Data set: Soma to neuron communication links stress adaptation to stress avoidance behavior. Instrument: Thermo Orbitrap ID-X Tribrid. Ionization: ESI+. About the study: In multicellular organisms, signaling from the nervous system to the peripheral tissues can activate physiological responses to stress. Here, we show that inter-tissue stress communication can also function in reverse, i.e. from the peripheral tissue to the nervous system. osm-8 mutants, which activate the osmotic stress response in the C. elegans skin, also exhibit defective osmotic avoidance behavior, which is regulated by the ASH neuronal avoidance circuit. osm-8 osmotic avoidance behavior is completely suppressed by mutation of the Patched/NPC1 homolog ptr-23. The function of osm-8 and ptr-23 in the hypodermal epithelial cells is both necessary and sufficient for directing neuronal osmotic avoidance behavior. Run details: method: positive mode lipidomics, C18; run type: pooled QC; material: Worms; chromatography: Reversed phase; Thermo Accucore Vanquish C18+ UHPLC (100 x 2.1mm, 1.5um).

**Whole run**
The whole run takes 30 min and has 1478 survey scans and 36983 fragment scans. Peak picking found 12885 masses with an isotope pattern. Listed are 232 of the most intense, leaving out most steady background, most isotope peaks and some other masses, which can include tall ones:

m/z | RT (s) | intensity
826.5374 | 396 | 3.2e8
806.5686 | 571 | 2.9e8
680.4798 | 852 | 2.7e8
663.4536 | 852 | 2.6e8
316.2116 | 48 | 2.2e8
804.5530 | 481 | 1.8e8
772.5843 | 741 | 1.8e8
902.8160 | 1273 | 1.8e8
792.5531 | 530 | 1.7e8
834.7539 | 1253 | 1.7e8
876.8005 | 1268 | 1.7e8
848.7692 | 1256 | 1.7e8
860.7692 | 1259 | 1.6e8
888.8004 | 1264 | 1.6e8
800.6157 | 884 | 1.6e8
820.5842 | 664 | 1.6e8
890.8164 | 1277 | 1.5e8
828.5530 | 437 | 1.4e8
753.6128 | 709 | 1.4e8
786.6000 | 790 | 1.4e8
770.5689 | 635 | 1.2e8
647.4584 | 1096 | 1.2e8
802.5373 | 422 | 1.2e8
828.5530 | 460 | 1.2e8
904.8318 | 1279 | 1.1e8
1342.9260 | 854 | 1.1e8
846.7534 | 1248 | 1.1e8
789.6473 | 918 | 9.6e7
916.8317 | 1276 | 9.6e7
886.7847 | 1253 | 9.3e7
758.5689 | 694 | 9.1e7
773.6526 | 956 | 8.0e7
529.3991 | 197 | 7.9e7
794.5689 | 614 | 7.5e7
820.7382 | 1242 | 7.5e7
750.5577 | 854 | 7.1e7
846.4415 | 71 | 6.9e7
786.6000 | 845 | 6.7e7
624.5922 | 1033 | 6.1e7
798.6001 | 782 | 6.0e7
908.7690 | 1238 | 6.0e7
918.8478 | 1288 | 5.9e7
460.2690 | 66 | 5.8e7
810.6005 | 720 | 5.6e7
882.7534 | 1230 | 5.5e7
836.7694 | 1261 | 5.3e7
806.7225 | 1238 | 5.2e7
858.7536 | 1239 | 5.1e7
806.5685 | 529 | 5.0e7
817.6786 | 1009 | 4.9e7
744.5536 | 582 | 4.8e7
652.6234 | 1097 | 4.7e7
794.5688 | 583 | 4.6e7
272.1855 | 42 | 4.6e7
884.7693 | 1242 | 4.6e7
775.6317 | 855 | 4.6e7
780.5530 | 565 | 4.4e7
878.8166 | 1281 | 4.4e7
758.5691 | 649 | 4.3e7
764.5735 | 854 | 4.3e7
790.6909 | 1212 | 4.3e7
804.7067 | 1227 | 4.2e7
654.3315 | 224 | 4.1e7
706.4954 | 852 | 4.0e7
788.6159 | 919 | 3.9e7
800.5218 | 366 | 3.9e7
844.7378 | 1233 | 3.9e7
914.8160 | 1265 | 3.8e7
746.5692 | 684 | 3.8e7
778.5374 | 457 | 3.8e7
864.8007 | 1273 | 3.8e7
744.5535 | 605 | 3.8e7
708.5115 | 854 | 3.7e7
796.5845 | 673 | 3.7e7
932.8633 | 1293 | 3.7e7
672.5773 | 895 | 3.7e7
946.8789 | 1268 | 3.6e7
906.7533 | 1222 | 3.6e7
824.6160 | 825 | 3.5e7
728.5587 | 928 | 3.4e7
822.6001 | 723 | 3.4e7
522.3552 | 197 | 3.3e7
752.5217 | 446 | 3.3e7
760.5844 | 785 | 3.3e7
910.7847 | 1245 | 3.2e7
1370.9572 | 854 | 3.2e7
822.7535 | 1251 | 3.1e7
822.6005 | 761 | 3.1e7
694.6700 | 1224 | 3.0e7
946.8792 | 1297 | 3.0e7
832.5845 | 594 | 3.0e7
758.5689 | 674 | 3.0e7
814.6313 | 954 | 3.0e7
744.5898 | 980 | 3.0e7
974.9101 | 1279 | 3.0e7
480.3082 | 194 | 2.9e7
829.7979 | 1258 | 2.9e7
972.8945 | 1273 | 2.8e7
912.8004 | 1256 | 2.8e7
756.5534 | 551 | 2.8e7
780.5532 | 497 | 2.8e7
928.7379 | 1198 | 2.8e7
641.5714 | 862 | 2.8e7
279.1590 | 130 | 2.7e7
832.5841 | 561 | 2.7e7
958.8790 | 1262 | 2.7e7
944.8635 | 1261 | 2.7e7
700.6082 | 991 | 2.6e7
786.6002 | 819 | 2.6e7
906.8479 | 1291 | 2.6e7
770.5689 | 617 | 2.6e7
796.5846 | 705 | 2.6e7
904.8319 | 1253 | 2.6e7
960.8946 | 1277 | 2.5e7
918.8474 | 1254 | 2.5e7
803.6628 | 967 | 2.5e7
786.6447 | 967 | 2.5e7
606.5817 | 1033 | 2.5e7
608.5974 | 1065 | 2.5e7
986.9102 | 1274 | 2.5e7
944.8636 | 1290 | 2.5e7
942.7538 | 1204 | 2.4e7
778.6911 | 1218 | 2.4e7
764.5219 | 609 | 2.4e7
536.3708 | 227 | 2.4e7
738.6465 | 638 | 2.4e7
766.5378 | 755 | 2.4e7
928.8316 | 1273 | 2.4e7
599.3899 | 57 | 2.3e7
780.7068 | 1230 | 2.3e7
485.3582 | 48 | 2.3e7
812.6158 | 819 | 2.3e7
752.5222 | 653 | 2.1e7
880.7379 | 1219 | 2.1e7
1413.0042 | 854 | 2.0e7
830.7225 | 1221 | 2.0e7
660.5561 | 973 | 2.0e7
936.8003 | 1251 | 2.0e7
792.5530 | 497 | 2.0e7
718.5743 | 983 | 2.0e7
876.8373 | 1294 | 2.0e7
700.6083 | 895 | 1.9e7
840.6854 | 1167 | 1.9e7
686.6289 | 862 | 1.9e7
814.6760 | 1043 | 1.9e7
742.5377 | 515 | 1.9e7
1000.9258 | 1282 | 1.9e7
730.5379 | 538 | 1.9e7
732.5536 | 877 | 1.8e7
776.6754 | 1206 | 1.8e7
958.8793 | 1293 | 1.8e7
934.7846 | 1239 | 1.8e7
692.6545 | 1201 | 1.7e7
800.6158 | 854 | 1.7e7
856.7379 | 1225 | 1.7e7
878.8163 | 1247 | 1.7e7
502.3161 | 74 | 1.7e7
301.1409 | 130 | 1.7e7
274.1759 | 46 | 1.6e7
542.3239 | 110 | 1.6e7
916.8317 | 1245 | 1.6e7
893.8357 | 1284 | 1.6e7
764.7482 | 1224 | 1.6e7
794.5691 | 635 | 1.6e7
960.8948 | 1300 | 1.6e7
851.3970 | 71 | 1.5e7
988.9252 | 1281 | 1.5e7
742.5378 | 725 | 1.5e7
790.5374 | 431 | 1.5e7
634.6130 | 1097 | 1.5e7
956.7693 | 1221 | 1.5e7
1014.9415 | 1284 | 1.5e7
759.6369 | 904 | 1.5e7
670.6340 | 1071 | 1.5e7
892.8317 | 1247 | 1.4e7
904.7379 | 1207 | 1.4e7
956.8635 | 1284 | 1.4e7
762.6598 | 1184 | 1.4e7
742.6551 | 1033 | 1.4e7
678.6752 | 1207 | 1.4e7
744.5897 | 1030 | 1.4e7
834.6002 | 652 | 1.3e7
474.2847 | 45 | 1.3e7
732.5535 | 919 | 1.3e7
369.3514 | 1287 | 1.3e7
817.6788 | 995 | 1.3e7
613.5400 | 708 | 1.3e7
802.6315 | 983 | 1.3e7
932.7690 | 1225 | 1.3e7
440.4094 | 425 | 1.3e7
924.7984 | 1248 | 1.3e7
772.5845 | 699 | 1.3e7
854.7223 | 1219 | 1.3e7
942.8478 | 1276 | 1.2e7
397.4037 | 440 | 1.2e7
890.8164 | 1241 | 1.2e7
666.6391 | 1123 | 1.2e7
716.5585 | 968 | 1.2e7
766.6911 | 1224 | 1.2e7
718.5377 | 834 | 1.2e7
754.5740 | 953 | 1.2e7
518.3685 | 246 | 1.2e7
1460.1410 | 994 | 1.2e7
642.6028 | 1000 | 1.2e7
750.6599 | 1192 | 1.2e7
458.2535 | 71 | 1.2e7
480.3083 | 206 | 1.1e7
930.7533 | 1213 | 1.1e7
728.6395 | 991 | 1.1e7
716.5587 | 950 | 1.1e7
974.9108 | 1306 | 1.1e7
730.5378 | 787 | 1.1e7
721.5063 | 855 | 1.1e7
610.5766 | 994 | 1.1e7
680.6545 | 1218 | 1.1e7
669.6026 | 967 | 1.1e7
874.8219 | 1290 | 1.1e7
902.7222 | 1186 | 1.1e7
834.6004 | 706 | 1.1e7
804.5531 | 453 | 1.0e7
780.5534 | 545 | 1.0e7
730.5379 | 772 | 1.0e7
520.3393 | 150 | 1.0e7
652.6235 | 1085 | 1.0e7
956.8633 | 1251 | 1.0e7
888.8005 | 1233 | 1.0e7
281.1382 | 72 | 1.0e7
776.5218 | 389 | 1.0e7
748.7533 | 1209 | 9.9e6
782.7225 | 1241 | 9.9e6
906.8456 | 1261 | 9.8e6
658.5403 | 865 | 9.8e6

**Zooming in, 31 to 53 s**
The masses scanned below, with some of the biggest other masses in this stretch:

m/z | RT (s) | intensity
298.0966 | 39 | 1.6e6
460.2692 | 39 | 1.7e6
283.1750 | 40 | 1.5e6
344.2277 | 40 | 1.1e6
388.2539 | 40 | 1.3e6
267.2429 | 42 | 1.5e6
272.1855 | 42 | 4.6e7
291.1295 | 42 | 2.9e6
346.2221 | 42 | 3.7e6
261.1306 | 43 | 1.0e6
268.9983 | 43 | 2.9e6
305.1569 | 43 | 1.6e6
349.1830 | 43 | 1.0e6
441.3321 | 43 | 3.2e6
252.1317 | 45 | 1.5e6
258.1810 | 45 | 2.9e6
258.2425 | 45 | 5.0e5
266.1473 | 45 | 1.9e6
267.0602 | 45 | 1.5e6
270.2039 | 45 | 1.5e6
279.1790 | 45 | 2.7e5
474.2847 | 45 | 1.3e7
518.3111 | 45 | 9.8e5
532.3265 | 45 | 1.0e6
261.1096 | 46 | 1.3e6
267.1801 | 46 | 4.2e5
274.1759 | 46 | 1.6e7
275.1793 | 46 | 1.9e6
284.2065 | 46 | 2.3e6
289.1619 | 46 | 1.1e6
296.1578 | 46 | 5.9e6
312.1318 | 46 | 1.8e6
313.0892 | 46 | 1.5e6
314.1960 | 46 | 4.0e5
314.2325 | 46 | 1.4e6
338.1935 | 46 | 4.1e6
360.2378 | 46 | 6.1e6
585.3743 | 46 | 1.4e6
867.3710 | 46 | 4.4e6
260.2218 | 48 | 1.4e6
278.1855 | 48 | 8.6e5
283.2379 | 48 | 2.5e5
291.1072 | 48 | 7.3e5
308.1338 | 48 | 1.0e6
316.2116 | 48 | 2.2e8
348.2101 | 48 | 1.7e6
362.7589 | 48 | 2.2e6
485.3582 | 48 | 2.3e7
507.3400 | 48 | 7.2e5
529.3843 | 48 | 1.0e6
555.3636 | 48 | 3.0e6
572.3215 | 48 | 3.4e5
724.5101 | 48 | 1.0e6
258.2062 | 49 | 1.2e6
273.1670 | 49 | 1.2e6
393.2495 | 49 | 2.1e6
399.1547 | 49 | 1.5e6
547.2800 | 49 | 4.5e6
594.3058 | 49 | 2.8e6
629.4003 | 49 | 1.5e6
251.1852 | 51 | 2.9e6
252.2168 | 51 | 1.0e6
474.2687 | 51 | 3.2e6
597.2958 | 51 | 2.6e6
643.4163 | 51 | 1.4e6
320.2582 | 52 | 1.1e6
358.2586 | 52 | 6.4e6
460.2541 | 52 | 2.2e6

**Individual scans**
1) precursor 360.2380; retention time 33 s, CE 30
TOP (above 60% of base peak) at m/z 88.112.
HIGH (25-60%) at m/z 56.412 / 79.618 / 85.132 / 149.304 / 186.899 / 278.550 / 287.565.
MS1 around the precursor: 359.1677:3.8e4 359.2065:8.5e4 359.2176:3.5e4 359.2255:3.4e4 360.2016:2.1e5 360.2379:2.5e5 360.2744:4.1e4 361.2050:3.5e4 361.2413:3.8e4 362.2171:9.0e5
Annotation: Ion formula probably C18H34NO6+. A better scan would help confirm this. Much of the strong signal is not assigned to this ion. The spectrum may be mixed.

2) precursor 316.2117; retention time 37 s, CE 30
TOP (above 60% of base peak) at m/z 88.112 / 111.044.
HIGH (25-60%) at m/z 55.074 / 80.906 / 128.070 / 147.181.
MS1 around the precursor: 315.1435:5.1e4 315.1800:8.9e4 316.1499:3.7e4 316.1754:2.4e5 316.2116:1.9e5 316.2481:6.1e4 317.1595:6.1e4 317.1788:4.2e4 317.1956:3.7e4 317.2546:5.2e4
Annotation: Ion formula probably C16H30NO5+. Confidence 0.69. The spectrum may be mixed.
Annotated peaks: m/z 88.112 C5H14N+ | m/z 111.044 C6H7O2+ | m/z 128.070 C6H10NO2+ (C10H20O3 lost)

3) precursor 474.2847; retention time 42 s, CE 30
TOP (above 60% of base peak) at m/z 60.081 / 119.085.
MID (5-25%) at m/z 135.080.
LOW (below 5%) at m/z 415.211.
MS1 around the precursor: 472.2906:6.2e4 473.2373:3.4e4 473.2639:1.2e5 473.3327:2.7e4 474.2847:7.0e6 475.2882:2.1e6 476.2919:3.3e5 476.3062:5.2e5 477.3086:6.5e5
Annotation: The ion is best explained as C27H40NO6+.
Annotated peaks: m/z 60.081 C3H10N+ | m/z 119.085 C9H11+ | m/z 135.080 C9H11O+ | m/z 415.211 C24H31O6+ (C3H9N lost)

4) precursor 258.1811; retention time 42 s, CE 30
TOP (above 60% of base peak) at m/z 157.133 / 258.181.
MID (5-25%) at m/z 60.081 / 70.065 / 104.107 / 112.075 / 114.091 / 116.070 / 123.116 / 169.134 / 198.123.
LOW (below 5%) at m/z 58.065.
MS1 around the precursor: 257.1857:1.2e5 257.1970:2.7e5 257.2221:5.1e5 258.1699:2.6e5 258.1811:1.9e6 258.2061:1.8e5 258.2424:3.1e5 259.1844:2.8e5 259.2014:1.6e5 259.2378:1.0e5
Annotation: Ion formula probably C12H24N3O3+. Confidence 0.77.
Annotated peaks: m/z 58.065 C3H8N+ | m/z 60.081 C3H10N+ (C9H14N2O3 lost) | m/z 70.065 C4H8N+ (C8H16N2O3 lost) | m/z 104.107 C5H14NO+ (C7H10N2O2 lost) | m/z 112.075 C6H10NO+ (C6H14N2O2 lost) | m/z 114.091 C6H12NO+ (C6H12N2O2 lost) | m/z 116.070 C5H10NO2+ (C7H14N2O lost) | m/z 123.116 C9H15+ (C3H9N3O3 lost) | m/z 157.133 C8H17N2O+ (C4H7NO2 lost) | m/z 169.134 C9H17N2O+ (C3H7NO2 lost) | m/z 198.123 C9H16N3O2+ (C3H8O lost) | m/z 258.181 precursor

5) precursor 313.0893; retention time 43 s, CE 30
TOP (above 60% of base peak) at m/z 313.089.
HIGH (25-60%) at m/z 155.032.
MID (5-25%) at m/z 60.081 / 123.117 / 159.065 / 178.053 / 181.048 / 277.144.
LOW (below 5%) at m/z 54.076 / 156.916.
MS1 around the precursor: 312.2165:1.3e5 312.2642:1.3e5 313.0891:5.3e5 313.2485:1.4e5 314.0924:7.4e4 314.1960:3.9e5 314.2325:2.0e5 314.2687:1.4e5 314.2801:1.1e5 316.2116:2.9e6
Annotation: Likely formula C12H18O8 ([M+Na]+, ion C12H18NaO8+). Confidence 0.95.
Chance of each structure for C12H18O8 [M+Na]+: COC(=O)CCC(=O)OCCOC(=O)CCC(=O)OC 0.07 | 2-(2-acetyloxypropanoyloxy)ethyl 2-acetyloxypropanoate, CC(=O)OC(C)C(=O)OCCOC(=O)C(C)OC(C)=O 0.06 | 5-[2-(4-carboxybutanoyloxy)ethoxy]-5-oxopentanoic acid, O=C(O)CCCC(=O)OCCOC(=O)CCCC(=O)O 0.04 | other 0.83
Annotated peaks: m/z 123.117 C9H15+ (C3H3NaO8 lost) | m/z 155.032 C5H8NaO4+ (C7H10O4 lost) | m/z 159.065 C7H11O4+ (C5H7NaO4 lost) | m/z 181.048 C7H10NaO4+ (C5H8O4 lost) | m/z 313.089 precursor

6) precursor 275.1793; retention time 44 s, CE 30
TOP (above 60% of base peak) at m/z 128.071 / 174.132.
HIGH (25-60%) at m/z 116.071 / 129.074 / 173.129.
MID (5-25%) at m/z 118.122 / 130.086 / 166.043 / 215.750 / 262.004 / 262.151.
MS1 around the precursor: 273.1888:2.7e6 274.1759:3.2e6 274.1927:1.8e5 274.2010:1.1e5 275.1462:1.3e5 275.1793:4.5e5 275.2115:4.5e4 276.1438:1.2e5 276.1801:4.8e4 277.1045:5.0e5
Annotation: Ion formula probably C12H24N3O4+. What was isolated is the M+1 isotope of that ion.

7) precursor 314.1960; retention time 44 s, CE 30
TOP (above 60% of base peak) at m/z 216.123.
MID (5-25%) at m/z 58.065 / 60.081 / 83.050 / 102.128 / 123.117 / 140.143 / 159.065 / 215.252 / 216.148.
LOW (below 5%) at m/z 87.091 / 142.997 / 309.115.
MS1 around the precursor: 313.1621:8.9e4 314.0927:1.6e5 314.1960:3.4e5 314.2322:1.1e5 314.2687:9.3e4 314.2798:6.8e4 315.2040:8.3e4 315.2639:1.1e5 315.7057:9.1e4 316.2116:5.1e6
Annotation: Ion formula probably C16H28NO5+. Confidence 0.90. The spectrum may be mixed.
Annotated peaks: m/z 58.065 C3H8N+ | m/z 60.081 C3H10N+ | m/z 83.050 C5H7O+ | m/z 102.128 C6H16N+ | m/z 123.117 C9H15+ (C7H13NO5 lost) | m/z 140.143 C9H18N+ (C7H10O5 lost) | m/z 142.997 C5H3O5+ (C11H25N lost) | m/z 159.065 C7H11O4+ (C9H17NO lost) | m/z 216.123 C10H18NO4+ (C6H10O lost)

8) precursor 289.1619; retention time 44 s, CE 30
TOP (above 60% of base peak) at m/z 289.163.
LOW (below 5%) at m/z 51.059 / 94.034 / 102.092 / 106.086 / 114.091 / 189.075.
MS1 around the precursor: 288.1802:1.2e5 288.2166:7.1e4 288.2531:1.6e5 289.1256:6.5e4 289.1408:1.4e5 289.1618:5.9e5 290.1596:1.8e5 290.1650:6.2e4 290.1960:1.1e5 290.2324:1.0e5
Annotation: Composition C12H26NaO6+; not identified further. This ion alone may not settle the call.

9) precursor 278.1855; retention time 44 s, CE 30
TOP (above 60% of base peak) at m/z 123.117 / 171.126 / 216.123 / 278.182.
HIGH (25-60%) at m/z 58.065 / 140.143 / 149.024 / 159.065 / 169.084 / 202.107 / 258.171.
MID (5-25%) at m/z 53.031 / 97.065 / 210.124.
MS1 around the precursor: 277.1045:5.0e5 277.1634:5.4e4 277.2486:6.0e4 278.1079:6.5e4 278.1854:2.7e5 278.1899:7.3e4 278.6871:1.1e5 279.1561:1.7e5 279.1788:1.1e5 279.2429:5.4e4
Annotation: Precursor loses C5H8 to 210.124. Fragments with one fitting formula: 140.143 C9H18N+, 123.117 C9H15+, 97.065 C6H9O+, 58.065 C3H8N+.

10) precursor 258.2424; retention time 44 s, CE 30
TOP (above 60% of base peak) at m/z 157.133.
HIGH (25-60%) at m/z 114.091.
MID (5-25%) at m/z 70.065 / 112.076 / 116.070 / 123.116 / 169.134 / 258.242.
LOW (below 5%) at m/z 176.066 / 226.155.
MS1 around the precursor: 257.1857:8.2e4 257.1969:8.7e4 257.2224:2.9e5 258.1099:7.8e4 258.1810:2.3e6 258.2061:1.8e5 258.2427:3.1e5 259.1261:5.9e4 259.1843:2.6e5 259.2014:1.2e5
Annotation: Ion formula probably C15H32NO2+. A better scan would help confirm this. The spectrum may be mixed.

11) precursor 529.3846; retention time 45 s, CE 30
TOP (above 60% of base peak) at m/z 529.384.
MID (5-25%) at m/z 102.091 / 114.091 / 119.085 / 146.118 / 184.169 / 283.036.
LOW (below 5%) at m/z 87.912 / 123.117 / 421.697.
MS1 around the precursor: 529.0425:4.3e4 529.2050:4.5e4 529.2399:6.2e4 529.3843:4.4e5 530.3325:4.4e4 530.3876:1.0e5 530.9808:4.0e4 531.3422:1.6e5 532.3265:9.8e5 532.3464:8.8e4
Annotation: Composition C28H53N2O7+; not identified further. Confidence 0.97.
Annotated peaks: m/z 102.091 C5H12NO+ | m/z 114.091 C6H12NO+ | m/z 119.085 C9H11+ | m/z 123.117 C9H15+ | m/z 146.118 C7H16NO2+ | m/z 184.169 C11H22NO+ | m/z 529.384 precursor

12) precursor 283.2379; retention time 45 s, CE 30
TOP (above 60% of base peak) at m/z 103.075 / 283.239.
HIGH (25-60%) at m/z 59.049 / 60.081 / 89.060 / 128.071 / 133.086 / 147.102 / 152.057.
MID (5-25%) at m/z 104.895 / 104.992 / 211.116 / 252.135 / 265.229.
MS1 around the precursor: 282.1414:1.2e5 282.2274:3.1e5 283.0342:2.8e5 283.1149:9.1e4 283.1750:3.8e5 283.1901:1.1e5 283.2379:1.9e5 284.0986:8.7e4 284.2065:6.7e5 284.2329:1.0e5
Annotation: Ion formula probably C16H31N2O2+. This ion alone may not settle the call. Confidence 0.72. The spectrum may be mixed.
Annotated peaks: m/z 59.049 C3H7O+ | m/z 60.081 C3H10N+ | m/z 103.075 C5H11O2+ (C11H20N2 lost) | m/z 128.071 C6H10NO2+ (C10H21N lost) | m/z 283.239 precursor

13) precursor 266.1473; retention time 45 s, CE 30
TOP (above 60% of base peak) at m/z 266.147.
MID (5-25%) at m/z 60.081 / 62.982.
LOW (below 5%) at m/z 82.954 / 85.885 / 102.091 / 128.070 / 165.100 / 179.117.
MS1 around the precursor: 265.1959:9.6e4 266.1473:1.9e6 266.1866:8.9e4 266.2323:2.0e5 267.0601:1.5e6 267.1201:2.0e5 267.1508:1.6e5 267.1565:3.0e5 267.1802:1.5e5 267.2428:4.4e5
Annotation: Fragments with one fitting formula: 128.070 C6H10NO2+, 102.091 C5H12NO+, 60.081 C3H10N+.

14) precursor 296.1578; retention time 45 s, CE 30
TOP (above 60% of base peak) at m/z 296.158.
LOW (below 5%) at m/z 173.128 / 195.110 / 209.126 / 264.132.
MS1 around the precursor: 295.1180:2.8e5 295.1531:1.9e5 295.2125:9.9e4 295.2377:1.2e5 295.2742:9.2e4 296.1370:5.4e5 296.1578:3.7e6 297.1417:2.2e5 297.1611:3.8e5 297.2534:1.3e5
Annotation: Ion formula probably C12H23N3NaO4+. Confidence 0.54.
Annotated peaks: m/z 173.128 C8H17N2O2+ (C4H6NNaO2 lost) | m/z 195.110 C8H16N2NaO2+ (C4H7NO2 lost) | m/z 209.126 C9H18N2NaO2+ (C3H5NO2 lost) | m/z 264.132 C11H19N3NaO3+ (CH4O lost) | m/z 296.158 precursor

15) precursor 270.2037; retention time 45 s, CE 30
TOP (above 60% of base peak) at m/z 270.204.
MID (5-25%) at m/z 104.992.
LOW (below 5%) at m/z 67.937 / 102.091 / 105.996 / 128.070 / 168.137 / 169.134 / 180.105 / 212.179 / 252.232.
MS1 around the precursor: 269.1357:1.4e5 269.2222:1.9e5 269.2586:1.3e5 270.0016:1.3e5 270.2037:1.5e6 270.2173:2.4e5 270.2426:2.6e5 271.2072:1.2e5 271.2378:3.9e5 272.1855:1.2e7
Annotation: Fragments with one fitting formula: 128.070 C6H10NO2+, 102.091 C5H12NO+.

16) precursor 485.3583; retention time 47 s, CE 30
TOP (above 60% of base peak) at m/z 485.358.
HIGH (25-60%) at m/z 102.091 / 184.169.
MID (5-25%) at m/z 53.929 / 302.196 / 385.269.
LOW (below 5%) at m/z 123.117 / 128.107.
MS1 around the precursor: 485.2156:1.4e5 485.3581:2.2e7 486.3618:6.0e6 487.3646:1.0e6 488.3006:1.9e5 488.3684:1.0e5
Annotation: Composition C26H49N2O6+; not identified further. Confidence 1.00. Class: Piperidines.
Annotated peaks: m/z 102.091 C5H12NO+ | m/z 123.117 C9H15+ | m/z 128.107 C7H14NO+ | m/z 184.169 C11H22NO+ | m/z 302.196 C15H28NO5+ (C11H21NO lost) | m/z 385.269 C20H37N2O5+ (C6H12O lost) | m/z 485.358 precursor

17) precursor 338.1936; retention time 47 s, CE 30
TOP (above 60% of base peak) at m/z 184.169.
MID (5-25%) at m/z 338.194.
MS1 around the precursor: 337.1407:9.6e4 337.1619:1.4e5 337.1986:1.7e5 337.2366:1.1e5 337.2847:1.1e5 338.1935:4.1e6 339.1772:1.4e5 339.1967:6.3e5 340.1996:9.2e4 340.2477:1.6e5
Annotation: [M+Na]+ of C16H29NO5; a weak lead is COC(=O)CCC(=O)OCCN1C(C)(C)CC(O)CC1(C)C or something close to it. This ion alone may not settle the call. Confidence 0.51.
Annotated peaks: m/z 184.169 C11H22NO+ (C5H7NaO4 lost) | m/z 338.194 precursor

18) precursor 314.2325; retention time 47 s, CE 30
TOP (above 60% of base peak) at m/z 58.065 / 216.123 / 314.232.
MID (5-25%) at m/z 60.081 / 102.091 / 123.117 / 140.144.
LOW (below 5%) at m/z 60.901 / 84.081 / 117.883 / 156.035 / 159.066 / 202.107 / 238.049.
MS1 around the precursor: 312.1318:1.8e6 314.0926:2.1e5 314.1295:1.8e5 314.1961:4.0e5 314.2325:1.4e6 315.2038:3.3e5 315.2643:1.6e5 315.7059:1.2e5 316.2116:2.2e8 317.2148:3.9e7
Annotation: Composition C17H32NO4+; not identified further. Confidence 1.00.
Annotated peaks: m/z 58.065 C3H8N+ | m/z 60.081 C3H10N+ | m/z 84.081 C5H10N+ | m/z 102.091 C5H12NO+ | m/z 123.117 C9H15+ (C8H17NO4 lost) | m/z 140.144 C9H18N+ (C8H14O4 lost) | m/z 159.066 C7H11O4+ (C10H21N lost) | m/z 202.107 C9H16NO4+ (C8H16 lost) | m/z 216.123 C10H18NO4+ (C7H14 lost) | m/z 314.232 precursor

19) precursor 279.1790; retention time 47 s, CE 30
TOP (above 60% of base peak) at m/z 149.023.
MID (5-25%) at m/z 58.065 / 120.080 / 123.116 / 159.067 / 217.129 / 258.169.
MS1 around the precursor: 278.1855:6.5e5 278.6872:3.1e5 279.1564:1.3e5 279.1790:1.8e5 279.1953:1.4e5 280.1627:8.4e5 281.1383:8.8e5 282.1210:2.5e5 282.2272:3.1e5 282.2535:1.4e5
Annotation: Composition C12H24N4NaO2+; not identified further. This ion alone may not settle the call. Confidence 0.91.
Annotated peaks: m/z 58.065 C3H8N+ | m/z 120.080 C8H10N+ | m/z 123.116 C9H15+ (C3H9N4NaO2 lost)

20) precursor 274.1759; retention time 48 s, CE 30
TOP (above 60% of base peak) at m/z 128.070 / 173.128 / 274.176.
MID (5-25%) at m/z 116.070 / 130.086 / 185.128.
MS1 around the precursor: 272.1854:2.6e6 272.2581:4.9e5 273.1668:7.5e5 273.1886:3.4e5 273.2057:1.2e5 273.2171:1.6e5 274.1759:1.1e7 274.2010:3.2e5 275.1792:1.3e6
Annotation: Comes out with scan 14, and the two masses fit one molecule, C12H23N3O4, as [M+Na]+ there and [M+H]+ here. The ion is then C12H24N3O4+.
Annotated peaks: m/z 116.070 C5H10NO2+ (C7H14N2O2 lost) | m/z 128.070 C6H10NO2+ (C6H14N2O2 lost) | m/z 130.086 C6H12NO2+ (C6H12N2O2 lost) | m/z 173.128 C8H17N2O2+ (C4H7NO2 lost) | m/z 185.128 C9H17N2O2+ (C3H7NO2 lost) | m/z 274.176 precursor

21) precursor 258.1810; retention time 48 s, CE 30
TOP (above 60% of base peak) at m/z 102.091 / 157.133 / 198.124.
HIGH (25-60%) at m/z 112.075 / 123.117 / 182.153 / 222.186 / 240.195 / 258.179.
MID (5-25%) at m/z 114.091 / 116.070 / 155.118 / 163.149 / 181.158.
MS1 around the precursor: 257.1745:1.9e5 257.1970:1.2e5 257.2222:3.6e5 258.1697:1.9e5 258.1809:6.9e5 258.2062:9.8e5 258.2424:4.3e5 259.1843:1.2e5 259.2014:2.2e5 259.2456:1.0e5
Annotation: Ion formula probably C12H24N3O3+. A better scan would help confirm this. Confidence 0.75. The spectrum may be mixed.
Annotated peaks: m/z 102.091 C5H12NO+ (C7H12N2O2 lost) | m/z 112.075 C6H10NO+ (C6H14N2O2 lost) | m/z 114.091 C6H12NO+ (C6H12N2O2 lost) | m/z 116.070 C5H10NO2+ (C7H14N2O lost) | m/z 123.117 C9H15+ (C3H9N3O3 lost) | m/z 155.118 C8H15N2O+ (C4H9NO2 lost) | m/z 157.133 C8H17N2O+ (C4H7NO2 lost) | m/z 182.153 C11H20NO+ (CH4N2O2 lost) | m/z 198.124 C9H16N3O2+ (C3H8O lost) | m/z 258.179 precursor

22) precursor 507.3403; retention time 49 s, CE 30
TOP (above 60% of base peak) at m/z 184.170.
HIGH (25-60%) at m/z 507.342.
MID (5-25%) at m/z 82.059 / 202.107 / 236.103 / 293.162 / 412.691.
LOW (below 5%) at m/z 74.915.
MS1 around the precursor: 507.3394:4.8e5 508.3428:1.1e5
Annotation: Likely formula C26H48N2O6 ([M+Na]+, ion C26H48N2NaO6+). This ion alone may not settle the call. Confidence 0.92.
Annotated peaks: m/z 184.170 C11H22NO+ | m/z 202.107 C9H16NO4+ | m/z 507.342 precursor

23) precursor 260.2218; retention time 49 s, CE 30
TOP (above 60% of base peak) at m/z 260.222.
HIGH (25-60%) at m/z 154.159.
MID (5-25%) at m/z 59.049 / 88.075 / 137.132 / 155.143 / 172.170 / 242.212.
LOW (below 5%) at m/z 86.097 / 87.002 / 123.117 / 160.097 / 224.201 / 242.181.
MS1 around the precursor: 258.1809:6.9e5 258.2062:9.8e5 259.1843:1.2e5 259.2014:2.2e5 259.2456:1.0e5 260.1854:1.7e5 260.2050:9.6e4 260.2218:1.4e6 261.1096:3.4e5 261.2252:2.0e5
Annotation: Likely formula C14H29NO3 ([M+H]+, ion C14H30NO3+). Confidence 0.76.
Annotated peaks: m/z 59.049 C3H7O+ | m/z 86.097 C5H12N+ (C9H18O3 lost) | m/z 88.075 C4H10NO+ (C10H20O2 lost) | m/z 123.117 C9H15+ | m/z 137.132 C10H17+ | m/z 154.159 C10H20N+ (C4H10O3 lost) | m/z 155.143 C10H19O+ (C4H11NO2 lost) | m/z 160.097 C7H14NO3+ (C7H16 lost) | m/z 172.170 C10H22NO+ (C4H8O2 lost) | m/z 224.201 C14H26NO+ (2 H2O lost) | m/z 242.212 C14H28NO2+ (H2O lost) | m/z 260.222 precursor

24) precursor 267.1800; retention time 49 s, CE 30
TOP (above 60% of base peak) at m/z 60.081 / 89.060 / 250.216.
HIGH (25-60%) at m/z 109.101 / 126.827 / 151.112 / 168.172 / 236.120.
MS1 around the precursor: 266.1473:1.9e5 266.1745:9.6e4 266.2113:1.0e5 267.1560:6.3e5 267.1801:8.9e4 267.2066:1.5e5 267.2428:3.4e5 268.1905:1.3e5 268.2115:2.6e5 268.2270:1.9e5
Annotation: Comes out with scan 8, and the two masses fit one molecule, C12H26O6, as [M+Na]+ there and [M+H]+ here. The ion is then C12H27O6+.

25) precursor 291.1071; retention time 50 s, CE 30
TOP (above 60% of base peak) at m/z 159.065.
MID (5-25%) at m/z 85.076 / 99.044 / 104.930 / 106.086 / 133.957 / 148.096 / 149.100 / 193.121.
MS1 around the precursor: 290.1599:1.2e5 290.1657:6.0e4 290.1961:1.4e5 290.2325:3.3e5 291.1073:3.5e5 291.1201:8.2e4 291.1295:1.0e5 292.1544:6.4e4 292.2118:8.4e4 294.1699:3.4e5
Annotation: Comes out with scan 5, and together they fit one molecule, C12H18O8, as [M+Na]+ there and [M+H]+ here. That would make the ion C12H19O8+.
Annotated peaks: m/z 99.044 C5H7O2+ (C7H12O6 lost) | m/z 159.065 C7H11O4+ (C5H8O4 lost)

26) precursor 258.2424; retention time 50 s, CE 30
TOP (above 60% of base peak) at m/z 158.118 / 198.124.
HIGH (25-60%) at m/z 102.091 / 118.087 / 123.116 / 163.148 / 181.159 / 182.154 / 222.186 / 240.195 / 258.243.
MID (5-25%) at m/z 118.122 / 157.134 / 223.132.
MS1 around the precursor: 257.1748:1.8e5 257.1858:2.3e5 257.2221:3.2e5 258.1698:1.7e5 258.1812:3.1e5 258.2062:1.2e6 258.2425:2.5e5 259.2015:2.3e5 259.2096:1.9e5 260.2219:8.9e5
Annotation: Ion formula probably C15H32NO2+. Confidence 0.83. The spectrum may be mixed.
Annotated peaks: m/z 102.091 C5H12NO+ (C10H20O lost) | m/z 118.087 C5H12NO2+ (C10H20 lost) | m/z 118.122 C6H16NO+ (C9H16O lost) | m/z 123.116 C9H15+ | m/z 158.118 C8H16NO2+ (C7H16 lost) | m/z 163.148 C12H19+ | m/z 181.159 C12H21O+ | m/z 258.243 precursor

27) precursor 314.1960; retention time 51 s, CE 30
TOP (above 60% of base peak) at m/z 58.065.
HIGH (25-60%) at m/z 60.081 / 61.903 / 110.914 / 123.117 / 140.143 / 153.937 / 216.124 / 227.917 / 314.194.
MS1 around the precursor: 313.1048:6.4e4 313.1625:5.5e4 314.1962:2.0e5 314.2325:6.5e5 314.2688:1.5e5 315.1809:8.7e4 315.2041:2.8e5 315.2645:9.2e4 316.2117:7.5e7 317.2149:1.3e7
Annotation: Ion formula probably C16H28NO5+. Confidence 0.84. The spectrum may be mixed.
Chance of each structure for C16H27NO5 [M+H]+: CC(=O)CC(=O)OC(C)C(=O)OC1CC(C)(C)NC(C)(C)C1 0.15 | other 0.85
Annotated peaks: m/z 58.065 C3H8N+ | m/z 60.081 C3H10N+ | m/z 123.117 C9H15+ (C7H13NO5 lost) | m/z 140.143 C9H18N+ (C7H10O5 lost) | m/z 314.194 precursor

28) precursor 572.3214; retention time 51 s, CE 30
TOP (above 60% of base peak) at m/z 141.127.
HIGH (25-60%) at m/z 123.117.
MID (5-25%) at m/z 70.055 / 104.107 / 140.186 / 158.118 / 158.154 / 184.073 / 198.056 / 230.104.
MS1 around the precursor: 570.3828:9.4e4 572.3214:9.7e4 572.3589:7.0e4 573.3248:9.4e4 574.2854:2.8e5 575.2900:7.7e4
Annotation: Fragments with one fitting formula: 158.154 C9H20NO+, 141.127 C9H17O+, 104.107 C5H14NO+.

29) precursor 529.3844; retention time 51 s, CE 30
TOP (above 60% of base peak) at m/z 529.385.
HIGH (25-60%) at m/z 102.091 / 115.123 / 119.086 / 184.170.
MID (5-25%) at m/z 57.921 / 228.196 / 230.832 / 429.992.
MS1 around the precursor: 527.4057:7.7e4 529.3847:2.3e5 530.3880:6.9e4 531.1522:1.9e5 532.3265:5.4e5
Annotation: Composition C28H53N2O7+; not identified further. A better scan would help confirm this. Confidence 0.95.
Annotated peaks: m/z 102.091 C5H12NO+ | m/z 115.123 C6H15N2+ | m/z 119.086 C9H11+ | m/z 228.196 C13H26NO2+ | m/z 529.385 precursor

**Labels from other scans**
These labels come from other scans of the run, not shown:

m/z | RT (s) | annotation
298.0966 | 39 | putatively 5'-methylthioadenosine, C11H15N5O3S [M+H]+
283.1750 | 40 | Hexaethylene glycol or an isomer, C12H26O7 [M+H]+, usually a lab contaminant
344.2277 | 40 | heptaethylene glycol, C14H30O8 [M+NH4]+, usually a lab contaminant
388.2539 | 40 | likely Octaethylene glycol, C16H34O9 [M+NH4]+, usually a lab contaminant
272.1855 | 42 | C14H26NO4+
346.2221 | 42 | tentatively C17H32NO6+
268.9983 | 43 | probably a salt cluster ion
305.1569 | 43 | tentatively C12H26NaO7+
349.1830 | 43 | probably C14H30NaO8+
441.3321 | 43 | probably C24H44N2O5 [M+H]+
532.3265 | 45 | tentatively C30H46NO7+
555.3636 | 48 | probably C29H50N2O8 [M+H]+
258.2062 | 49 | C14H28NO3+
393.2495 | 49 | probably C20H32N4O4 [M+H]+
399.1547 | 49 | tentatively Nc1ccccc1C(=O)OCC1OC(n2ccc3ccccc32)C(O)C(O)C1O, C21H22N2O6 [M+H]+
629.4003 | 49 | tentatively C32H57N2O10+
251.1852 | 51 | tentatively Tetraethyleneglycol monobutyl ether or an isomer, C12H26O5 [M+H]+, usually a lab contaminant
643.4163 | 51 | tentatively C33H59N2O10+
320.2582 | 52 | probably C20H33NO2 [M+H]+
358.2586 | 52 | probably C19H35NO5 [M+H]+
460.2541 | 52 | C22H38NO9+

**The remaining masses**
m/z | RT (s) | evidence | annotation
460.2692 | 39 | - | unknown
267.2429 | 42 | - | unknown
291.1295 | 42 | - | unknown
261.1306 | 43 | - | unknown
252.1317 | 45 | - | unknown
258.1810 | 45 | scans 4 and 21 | tentatively C12H24N3O3+
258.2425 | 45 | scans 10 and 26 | tentatively C15H32NO2+ (the spectrum may be mixed)
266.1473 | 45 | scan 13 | unknown
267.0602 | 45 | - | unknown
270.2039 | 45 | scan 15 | unknown
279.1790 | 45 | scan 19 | probably C12H24N4NaO2+
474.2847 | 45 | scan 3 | C27H40NO6+
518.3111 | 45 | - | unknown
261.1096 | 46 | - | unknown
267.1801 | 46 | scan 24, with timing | probably [M+H]+ of the molecule that gives 289.1619 (C12H26O6)
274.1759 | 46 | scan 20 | tentatively C12H24N3O4+, which with 296.1578 and 312.1318 fits [M+H]+ of C12H23N3O4
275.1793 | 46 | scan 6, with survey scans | probably an isotope peak of 274.1759
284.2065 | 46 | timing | probably [M+NH4]+ of the molecule that gives 289.1619 (C12H26O6)
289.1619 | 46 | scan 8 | probably C12H26NaO6+, which with 267.1801 and 284.2065 fits [M+Na]+ of C12H26O6
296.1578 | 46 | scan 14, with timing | probably [M+Na]+ of the molecule that gives 274.1759 (tentatively C12H23N3O4)
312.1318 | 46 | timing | probably [M+K]+ of the molecule that gives 274.1759 (tentatively C12H23N3O4)
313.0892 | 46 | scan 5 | probably C12H18O8 [M+Na]+
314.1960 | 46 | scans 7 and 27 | tentatively C16H28NO5+ (the spectrum may be mixed)
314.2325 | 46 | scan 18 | C17H32NO4+
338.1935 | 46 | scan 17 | tentatively COC(=O)CCC(=O)OCCN1C(C)(C)CC(O)CC1(C)C or an isomer, C16H29NO5 [M+Na]+, usually a lab contaminant
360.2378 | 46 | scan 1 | tentatively C18H34NO6+ (the spectrum may be mixed)
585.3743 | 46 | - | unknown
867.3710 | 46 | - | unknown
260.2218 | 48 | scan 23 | probably C14H29NO3 [M+H]+
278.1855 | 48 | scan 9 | unknown
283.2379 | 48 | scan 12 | tentatively C16H31N2O2+ (the spectrum may be mixed)
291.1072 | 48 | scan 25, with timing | probably [M+H]+ of the molecule that gives 313.0892 (C12H18O8)
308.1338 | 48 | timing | probably [M+NH4]+ of the molecule that gives 313.0892 (C12H18O8)
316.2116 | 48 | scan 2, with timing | probably [M+H]+ of the molecule that gives 338.1935 (tentatively COC(=O)CCC(=O)OCCN1C(C)(C)CC(O)CC1(C)C or an isomer), usually a lab contaminant
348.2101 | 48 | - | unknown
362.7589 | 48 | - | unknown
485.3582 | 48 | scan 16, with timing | probably [M+H]+ of the molecule that gives 507.3400 (C26H48N2O6)
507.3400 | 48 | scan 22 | probably C26H48N2O6 [M+Na]+
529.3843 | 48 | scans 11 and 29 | C28H53N2O7+
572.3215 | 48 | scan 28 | unknown
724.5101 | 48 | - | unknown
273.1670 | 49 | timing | probably [M+Na]+ of the molecule that gives 251.1852 (tentatively Tetraethyleneglycol monobutyl ether or an isomer), usually a lab contaminant
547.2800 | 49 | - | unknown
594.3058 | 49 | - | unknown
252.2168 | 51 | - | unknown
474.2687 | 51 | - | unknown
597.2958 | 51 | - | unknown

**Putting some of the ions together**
- At 46 s, 2 masses probably come from one molecule, tentatively COC(=O)CCC(=O)OCCN1C(C)(C)CC(O)CC1(C)C or an isomer (C16H29NO5), usually a lab contaminant: 338.1935 [M+Na]+ and 316.2116 [M+H]+.
- At 46 s, 3 masses probably come from one molecule, C12H18O8: 313.0892 [M+Na]+, 291.1072 [M+H]+ and 308.1338 [M+NH4]+.
- At 46 s, 3 masses probably come from one molecule, C12H23N3O4: 274.1759 [M+H]+, 296.1578 [M+Na]+ and 312.1318 [M+K]+.
- At 46 s, 3 masses probably come from one molecule, C12H26O6: 289.1619 [M+Na]+, 267.1801 [M+H]+ and 284.2065 [M+NH4]+.
- At 48 s, 2 masses probably come from one molecule, C26H48N2O6: 507.3400 [M+Na]+ and 485.3582 [M+H]+.
- At 51 s, 2 masses probably come from one molecule, tentatively Tetraethyleneglycol monobutyl ether or an isomer (C12H26O5), usually a lab contaminant: 251.1852 [M+H]+ and 273.1670 [M+Na]+.